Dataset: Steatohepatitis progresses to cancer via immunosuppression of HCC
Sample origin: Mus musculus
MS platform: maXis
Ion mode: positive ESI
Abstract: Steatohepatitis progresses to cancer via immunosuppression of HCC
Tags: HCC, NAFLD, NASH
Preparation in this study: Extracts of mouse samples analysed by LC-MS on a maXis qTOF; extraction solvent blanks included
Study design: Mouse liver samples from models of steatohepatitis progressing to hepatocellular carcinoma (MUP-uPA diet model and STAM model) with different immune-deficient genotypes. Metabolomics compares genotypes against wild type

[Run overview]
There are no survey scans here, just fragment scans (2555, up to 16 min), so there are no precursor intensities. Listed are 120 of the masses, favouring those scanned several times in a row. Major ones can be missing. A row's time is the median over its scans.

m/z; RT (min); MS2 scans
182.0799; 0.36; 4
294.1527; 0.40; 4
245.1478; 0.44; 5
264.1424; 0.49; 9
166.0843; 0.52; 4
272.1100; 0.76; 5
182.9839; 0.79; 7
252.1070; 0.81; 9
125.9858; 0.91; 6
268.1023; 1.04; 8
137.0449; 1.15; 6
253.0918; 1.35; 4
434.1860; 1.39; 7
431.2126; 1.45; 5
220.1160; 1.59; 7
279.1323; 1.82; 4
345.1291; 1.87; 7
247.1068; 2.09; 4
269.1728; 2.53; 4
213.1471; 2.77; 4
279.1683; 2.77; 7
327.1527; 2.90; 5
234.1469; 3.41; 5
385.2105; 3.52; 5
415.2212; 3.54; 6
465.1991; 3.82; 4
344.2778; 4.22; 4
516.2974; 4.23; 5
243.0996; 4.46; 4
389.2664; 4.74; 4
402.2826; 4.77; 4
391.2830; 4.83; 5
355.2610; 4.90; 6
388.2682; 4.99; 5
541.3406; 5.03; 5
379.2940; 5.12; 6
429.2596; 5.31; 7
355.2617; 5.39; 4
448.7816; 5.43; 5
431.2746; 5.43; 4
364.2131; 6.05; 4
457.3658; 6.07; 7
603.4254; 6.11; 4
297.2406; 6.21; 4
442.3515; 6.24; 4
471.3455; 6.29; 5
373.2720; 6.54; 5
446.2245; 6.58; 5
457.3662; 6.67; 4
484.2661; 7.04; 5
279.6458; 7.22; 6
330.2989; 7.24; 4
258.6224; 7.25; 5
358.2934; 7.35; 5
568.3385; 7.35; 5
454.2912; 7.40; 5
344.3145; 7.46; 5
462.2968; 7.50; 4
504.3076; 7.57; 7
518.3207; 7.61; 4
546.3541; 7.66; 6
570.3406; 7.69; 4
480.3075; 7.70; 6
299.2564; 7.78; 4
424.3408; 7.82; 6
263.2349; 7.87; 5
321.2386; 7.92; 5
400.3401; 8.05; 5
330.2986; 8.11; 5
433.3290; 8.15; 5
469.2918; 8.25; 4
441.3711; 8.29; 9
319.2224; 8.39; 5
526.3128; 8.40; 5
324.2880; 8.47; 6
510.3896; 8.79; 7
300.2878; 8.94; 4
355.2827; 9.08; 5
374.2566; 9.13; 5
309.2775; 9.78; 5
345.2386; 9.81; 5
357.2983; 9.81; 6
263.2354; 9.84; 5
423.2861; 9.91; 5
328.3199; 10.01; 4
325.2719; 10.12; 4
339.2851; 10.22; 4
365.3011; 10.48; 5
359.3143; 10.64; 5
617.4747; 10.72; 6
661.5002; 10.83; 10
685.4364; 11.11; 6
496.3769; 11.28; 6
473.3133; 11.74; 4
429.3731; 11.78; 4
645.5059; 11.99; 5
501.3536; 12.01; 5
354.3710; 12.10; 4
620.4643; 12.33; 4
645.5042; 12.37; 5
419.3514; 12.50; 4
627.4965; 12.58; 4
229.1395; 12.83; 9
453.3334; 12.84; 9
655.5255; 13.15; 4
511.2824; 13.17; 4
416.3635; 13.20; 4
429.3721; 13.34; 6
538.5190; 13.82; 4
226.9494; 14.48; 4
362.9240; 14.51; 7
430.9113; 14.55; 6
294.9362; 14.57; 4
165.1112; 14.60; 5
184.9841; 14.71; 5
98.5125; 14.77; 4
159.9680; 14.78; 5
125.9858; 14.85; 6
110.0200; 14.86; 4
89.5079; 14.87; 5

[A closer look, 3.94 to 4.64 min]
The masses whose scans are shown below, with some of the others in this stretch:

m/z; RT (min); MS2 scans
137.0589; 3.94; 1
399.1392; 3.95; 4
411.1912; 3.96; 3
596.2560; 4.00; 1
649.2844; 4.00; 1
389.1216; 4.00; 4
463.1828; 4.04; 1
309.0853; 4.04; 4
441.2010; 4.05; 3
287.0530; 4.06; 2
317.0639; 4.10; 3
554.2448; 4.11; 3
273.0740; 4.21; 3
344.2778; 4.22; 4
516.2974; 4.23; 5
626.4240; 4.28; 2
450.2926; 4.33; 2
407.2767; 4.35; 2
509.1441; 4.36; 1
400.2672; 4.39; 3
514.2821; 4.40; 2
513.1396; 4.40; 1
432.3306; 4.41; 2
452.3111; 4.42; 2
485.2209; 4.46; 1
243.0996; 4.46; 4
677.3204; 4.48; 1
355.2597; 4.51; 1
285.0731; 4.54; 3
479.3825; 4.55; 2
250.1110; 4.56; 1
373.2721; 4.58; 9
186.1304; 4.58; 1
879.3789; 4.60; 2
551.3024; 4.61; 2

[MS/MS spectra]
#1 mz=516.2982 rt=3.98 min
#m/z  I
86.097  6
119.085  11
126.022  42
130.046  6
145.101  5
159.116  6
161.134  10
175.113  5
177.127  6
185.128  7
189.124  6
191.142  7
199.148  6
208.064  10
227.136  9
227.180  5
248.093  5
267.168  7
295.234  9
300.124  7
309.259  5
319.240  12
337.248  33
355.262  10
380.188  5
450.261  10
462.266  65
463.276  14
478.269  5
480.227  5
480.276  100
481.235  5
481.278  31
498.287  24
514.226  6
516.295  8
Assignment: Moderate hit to taurohyocholic acid, CC(CCC(=O)NCCS(=O)(=O)O)C1CCC2C3C(O)C(O)C4CC(O)CCC4(C)C3CCC12C; C26H45NO7S as [M+H]+. The formula is firmer than the structure. Could also be Taurocholic acid (CC(CCC(O)=NCCS(=O)(=O)O)C1CCC2C3C(O)CC4CC(O)CCC4(C)C3CC(O)C12C).
Annotated peaks:
  126.022 C2H8NO3S+
  145.101 C11H13+
  159.116 C12H15+
  161.134 C9H21S+
  175.113 C9H19OS+
  177.127 C12H17O+
  199.148 C15H19+
  208.064 C7H14NO4S+
  300.124 C14H22NO4S+
  309.259 C20H37S+
  319.240 C24H31+
  337.248 C24H33O+
  462.266 C26H40NO4S+ (loss of 3 H2O)
  480.276 C26H42NO5S+ (loss of 2 H2O)
  516.295 C26H46NO7S+ (precursor)

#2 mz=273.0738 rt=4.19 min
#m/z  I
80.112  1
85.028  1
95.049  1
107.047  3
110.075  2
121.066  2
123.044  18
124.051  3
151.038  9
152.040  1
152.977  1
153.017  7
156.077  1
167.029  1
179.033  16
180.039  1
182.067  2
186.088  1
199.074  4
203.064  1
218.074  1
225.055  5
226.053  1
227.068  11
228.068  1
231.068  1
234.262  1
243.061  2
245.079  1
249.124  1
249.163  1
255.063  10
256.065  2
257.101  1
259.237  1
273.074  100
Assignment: C15H13O5+; most likely C15H12O5 as [M+H]+. No structure assigned. Likely class: Isoflavonoids.
Candidates for C15H12O5 [M+H]+, with the chance of each:
  BIDD:ER0071, O=C1c2c(O)cc(O)cc2OCC1c1ccc(O)cc1: 52%
  6-Hydroxydihydrodaidzein, O=C1c2cc(O)c(O)cc2OCC1c1ccc(O)cc1: 18%
  8-Hydroxydihydrodaidzein, O=C1c2ccc(O)c(O)c2OCC1c1ccc(O)cc1: 5%
  7,8-dihydroxy-3-(4-hydroxyphenyl)-3,4-dihydrochromen-2-one, O=C1Oc2c(ccc(O)c2O)CC1c1ccc(O)cc1: 4%
  other: 21%
Annotated peaks:
  85.028 C4H5O2+ (loss of C11H8O3)
  95.049 C6H7O+ (loss of C9H6O4)
  107.047 C7H7O+ (loss of C8H6O4)
  123.044 C7H7O2+ (loss of C8H6O3)
  151.038 C8H7O3+ (loss of C7H6O2)
  153.017 C7H5O4+ (loss of C8H8O)
  179.033 C9H7O4+ (loss of C6H6O)
  199.074 C13H11O2+ (loss of C2H2O3)
  225.055 C14H9O3+ (loss of CH4O2)
  227.068 C14H11O3+ (loss of CH2O2)
  245.079 C14H13O4+ (loss of CO)
  255.063 C15H11O4+ (loss of H2O)
  273.074 C15H13O5+ (precursor)

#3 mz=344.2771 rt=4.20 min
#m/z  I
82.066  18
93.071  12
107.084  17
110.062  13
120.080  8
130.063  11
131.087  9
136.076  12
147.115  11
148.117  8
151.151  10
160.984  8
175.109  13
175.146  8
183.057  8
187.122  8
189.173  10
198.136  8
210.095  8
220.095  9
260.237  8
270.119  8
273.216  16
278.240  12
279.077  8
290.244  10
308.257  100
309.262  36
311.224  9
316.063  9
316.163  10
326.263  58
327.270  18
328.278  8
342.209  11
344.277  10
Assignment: Best ion formula, uncertain: C19H38NO4+.
Annotated peaks:
  107.084 C8H11+
  120.080 C8H10N+
  130.063 C9H8N+
  136.076 C8H10NO+
  147.115 C11H15+
  175.146 C13H19+
  260.237 C18H30N+
  308.257 C19H34NO2+ (loss of 2 H2O)
  344.277 C19H38NO4+ (precursor)

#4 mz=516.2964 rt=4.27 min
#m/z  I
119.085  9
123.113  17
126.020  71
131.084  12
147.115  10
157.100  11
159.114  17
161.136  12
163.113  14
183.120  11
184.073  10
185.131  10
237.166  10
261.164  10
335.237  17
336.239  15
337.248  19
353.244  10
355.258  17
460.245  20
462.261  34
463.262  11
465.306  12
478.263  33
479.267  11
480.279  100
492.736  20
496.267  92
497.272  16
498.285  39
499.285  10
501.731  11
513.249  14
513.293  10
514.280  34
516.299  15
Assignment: [M+H]+ of C26H45NO7S; probably taurohyocholic acid, CC(CCC(=O)NCCS(=O)(=O)O)C1CCC2C3C(O)C(O)C4CC(O)CCC4(C)C3CCC12C or a near isomer. Likely class: Steroids and steroid derivatives.
Candidates for C26H45NO7S [M+H]+, with the chance of each:
  taurohyocholic acid, CC(CCC(=O)NCCS(=O)(=O)O)C1CCC2C3C(O)C(O)C4CC(O)CCC4(C)C3CCC12C: 24%
  CC(CCC(=O)NCCS(=O)(=O)O)C1CCC2C3CC(O)C4CC(O)CCC4(C)C3CC(O)C12C: 5%
  CC(CCC(=O)NCCS(=O)(=O)O)C1CCC2C3(O)CCC4CC(O)CCC4(C)C3CC(O)C12C: 3%
  other: 68%
Annotated peaks:
  119.085 C9H11+
  126.020 C2H8NO3S+
  131.084 C10H11+
  147.115 C11H15+
  157.100 C12H13+
  161.136 C9H21S+
  163.113 C8H19OS+
  183.120 C11H19S+
  185.131 C14H17+
  237.166 C15H25S+
  336.239 C16H34NO6+ (loss of C10H12OS)
  337.248 C24H33O+
  353.244 C24H33O2+
  355.258 C24H35O2+
  480.279 C26H42NO5S+ (loss of 2 H2O)
  498.285 C26H44NO6S+ (loss of H2O)
  516.299 C26H46NO7S+ (precursor)

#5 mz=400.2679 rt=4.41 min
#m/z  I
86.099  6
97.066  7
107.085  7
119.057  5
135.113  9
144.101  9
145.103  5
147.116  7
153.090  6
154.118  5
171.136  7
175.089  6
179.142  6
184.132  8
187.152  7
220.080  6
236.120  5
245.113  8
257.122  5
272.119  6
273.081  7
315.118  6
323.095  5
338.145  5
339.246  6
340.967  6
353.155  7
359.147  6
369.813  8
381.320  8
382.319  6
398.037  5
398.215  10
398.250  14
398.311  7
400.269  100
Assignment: Best ion formula, uncertain: C21H38NO6+. A better scan would help confirm this.

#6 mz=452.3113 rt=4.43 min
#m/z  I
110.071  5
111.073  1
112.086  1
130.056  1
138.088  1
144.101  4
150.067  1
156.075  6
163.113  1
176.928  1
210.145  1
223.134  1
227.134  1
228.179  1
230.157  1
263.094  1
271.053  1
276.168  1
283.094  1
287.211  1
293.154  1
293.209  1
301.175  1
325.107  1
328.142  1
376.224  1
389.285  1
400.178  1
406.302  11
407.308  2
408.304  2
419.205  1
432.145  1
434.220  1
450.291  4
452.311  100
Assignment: C24H42N3O5+; most likely C24H41N3O5 as [M+H]+. No structure assigned. A better scan would help confirm this.
Candidates for C24H41N3O5 [M+H]+, with the chance of each:
  O=C(O)CCCCCCCCCCCCCCCCC(=O)NC(Cc1cnc[nH]1)C(=O)O (in silico): 10%
  O=C(CCCCCCCC1OC1CCCCCCCCO)NC(Cc1cnc[nH]1)C(=O)O (in silico): 3%
  other: 87%
Annotated peaks:
  110.071 C5H8N3+
  112.086 C5H10N3+
  144.101 C7H14NO2+
  156.075 C6H10N3O2+
  210.145 C7H20N3O4+
  276.168 C15H22N3O2+ (loss of C9H20O3)
  287.211 C18H27N2O+ (loss of C6H15NO4)
  293.209 C18H29O3+ (loss of C6H13N3O2)
  301.175 C14H25N2O5+ (loss of C10H17N)
  406.302 C23H40N3O3+ (loss of CH2O2)
  452.311 C24H42N3O5+ (precursor)

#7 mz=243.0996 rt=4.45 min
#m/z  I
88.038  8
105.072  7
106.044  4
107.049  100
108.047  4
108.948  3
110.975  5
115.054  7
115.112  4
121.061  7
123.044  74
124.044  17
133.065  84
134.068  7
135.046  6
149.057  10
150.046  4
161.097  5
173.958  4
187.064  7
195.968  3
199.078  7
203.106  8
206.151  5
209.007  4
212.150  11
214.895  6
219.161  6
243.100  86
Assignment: Likely Equol, Oc1ccc(C2COc3cc(O)ccc3C2)cc1 (C15H14O3, [M+H]+).
Candidates for C15H14O3 [M+H]+, with the chance of each:
  Equol, Oc1ccc(C2COc3cc(O)ccc3C2)cc1: 87%
  other: 13%
Annotated peaks:
  107.049 C7H7O+ hydroxybenzyl
  115.054 C9H7+ (loss of C6H8O3)
  123.044 C7H7O2+ (loss of C8H8O)
  133.065 C9H9O+ (loss of C6H6O2)
  149.057 C9H9O2+ (piece *C1COc2cc(O)ccc2C1)
  161.097 C11H13O+ (loss of C4H2O2)
  243.100 C15H15O3+ (precursor)

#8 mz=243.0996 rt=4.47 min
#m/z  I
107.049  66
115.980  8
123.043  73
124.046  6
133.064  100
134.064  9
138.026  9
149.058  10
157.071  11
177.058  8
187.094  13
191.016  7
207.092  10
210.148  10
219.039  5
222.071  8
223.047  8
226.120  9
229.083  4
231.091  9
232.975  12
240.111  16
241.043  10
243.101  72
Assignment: C15H15O3+; most likely C15H14O3 as [M+H]+. No structure assigned. A better scan would help confirm this.
Candidates for C15H14O3 [M+H]+, with the chance of each:
  Equol, Oc1ccc(C2COc3cc(O)ccc3C2)cc1: 14%
  3-(3-hydroxyphenyl)-3,4-dihydro-2H-1-benzopyran-7-ol, Oc1cccc(C2COc3cc(O)ccc3C2)c1: 3%
  other: 83%
Annotated peaks:
  107.049 C7H7O+ (loss of C8H8O2)
  123.043 C7H7O2+ (loss of C8H8O)
  133.064 C9H9O+ (loss of C6H6O2)
  149.058 C9H9O2+ (loss of C6H6O)
  229.083 C14H13O3+ (loss of CH2)
  243.101 C15H15O3+ (precursor)

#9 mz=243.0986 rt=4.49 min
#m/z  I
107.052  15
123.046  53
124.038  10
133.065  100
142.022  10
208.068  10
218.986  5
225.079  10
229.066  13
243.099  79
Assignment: C15H15O3+; most likely C15H14O3 as [M+H]+. No structure assigned. A better scan would help confirm this.
Candidates for C15H14O3 [M+H]+, with the chance of each:
  Equol, Oc1ccc(C2COc3cc(O)ccc3C2)cc1: 17%
  2-(2-hydroxyphenyl)-3,4-dihydro-2H-chromen-7-ol, Oc1ccc2c(c1)OC(c1ccccc1O)CC2: 3%
  other: 80%
Annotated peaks:
  133.065 C9H9O+ (loss of C6H6O2)
  243.099 C15H15O3+ (precursor)

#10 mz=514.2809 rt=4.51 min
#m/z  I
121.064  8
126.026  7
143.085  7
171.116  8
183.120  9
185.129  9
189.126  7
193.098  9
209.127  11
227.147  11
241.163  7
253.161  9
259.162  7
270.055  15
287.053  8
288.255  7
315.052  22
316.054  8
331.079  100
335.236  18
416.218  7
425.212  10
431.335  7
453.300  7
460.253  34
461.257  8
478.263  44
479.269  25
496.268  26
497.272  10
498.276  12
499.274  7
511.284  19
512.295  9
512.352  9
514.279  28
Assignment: Best ion formula, uncertain: C26H44NO7S+. Likely class: Steroids and steroid derivatives.
Candidates for C26H43NO7S [M+H]+, with the chance of each:
  7-oxo-taurodeoxycholate, CC(CCC(=O)NCCS(=O)(=O)O)C1CCC2C3C(=O)CC4CC(O)CCC4(C)C3CC(O)C12C: 21%
  other: 79%
Annotated peaks:
  121.064 C8H9O+
  143.085 C11H11+
  171.116 C13H15+
  183.120 C11H19S+
  189.126 C13H17O+
  241.163 C14H25OS+
  315.052 C13H15O7S+ (loss of C13H29N)
  425.212 C26H33O3S+
  460.253 C26H38NO4S+ (loss of 3 H2O)
  478.263 C26H40NO5S+ (loss of 2 H2O)
  496.268 C26H42NO6S+ (loss of H2O)
  514.279 C26H44NO7S+ (precursor)

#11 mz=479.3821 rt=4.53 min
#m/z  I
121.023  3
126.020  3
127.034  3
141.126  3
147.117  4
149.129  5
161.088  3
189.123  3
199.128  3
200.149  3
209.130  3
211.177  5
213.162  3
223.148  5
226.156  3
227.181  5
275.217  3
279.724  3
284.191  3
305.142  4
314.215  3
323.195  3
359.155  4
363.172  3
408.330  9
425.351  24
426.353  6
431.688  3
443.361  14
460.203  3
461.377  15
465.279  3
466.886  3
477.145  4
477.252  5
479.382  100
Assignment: Tentatively Putrescine-CA, CC(CCC(=O)NCCCCN)C1CCC2C3C(O)CC4CC(O)CCC4(C)C3CC(O)C12C or a related isomer (C28H50N2O4, [M+H]+).

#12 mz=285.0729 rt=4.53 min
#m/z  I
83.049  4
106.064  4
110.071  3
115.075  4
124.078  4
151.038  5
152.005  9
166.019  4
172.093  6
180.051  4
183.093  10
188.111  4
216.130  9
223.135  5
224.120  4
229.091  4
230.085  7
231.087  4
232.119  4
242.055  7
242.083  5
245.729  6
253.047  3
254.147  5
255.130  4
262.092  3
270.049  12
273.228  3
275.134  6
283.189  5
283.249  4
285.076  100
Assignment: Best ion formula, uncertain: C16H13O5+. A better scan would help confirm this.

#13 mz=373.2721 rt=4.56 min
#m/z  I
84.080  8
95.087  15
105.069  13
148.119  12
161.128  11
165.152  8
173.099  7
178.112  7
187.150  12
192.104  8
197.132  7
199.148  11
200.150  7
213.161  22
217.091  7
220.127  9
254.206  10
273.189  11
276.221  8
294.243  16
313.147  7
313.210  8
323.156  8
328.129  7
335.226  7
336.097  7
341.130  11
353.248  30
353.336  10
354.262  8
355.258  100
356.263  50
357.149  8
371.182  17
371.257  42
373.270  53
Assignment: Best ion formula, uncertain: C24H37O3+.

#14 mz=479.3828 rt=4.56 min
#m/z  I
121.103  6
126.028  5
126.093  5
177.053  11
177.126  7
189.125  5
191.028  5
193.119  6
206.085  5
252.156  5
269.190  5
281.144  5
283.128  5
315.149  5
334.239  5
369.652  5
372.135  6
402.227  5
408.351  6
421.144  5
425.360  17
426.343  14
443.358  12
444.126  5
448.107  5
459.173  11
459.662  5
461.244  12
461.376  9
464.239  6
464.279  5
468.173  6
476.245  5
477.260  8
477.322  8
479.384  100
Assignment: Best ion formula, uncertain: C28H51N2O4+. A better scan would help confirm this.

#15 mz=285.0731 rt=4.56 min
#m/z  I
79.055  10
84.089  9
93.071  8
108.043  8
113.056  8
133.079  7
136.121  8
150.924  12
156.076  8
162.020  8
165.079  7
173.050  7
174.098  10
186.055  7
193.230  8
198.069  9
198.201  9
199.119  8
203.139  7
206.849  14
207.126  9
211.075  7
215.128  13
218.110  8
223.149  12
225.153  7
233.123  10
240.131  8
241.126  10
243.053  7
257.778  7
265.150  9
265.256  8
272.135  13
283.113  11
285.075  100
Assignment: Best ion formula, uncertain: C16H13O5+. A better scan would help confirm this.

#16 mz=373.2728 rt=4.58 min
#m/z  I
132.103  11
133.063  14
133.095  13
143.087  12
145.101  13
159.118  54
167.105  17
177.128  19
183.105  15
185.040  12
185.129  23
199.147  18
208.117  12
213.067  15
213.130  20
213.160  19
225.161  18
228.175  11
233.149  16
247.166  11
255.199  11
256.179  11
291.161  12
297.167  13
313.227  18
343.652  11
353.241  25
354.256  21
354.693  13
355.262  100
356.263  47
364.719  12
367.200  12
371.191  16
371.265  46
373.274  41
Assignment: Best ion formula, uncertain: C24H37O3+. Much of the strong signal is not assigned to this ion.

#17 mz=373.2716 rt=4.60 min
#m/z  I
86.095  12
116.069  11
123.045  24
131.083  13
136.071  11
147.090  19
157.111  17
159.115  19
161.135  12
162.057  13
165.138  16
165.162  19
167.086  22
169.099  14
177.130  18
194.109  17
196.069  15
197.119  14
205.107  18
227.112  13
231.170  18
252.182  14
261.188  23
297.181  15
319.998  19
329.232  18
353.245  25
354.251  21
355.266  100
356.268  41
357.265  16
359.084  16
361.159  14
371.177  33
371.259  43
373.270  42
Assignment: Low-mass fragments fit 165.138 C10H17N2+, 116.069 C5H10NO2+, 86.095 C5H12N+. No formula scored well. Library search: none.

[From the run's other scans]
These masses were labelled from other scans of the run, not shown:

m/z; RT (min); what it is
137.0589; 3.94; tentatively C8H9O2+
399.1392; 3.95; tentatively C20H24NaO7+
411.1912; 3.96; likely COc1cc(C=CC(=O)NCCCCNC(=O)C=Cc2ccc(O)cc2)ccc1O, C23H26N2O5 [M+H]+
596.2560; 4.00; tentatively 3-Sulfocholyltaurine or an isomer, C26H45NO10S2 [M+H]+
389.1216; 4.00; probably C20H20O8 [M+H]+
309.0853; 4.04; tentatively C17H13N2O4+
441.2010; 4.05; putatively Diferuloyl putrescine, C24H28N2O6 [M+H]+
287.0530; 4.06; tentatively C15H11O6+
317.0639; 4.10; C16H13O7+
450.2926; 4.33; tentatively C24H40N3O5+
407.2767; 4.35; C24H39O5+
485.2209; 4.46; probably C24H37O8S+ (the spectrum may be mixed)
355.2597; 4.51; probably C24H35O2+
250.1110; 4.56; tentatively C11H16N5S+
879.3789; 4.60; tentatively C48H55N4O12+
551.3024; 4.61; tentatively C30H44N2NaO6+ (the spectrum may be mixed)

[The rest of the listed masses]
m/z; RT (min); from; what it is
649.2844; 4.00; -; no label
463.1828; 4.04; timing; probably [M+Na]+ of the molecule that gives 441.2010 (putatively Diferuloyl putrescine)
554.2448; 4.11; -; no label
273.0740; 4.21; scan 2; probably C15H12O5 [M+H]+
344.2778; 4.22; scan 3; tentatively C19H38NO4+
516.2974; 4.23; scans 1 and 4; likely taurohyocholic acid or an isomer, C26H45NO7S [M+H]+
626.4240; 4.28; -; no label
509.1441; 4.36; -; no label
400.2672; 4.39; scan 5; tentatively C21H38NO6+
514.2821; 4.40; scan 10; tentatively C26H44NO7S+
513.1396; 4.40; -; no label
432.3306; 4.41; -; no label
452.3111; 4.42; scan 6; probably C24H41N3O5 [M+H]+
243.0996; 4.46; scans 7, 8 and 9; likely Equol, C15H14O3 [M+H]+
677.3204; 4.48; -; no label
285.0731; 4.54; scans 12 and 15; tentatively C16H13O5+
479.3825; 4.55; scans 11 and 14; tentatively Putrescine-CA or an isomer, C28H50N2O4 [M+H]+
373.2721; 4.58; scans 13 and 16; tentatively C24H37O3+
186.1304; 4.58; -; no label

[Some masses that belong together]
- At 4.05 min, 2 masses probably come from one molecule, putatively Diferuloyl putrescine (C24H28N2O6): 441.2010 [M+H]+ and 463.1828 [M+Na]+.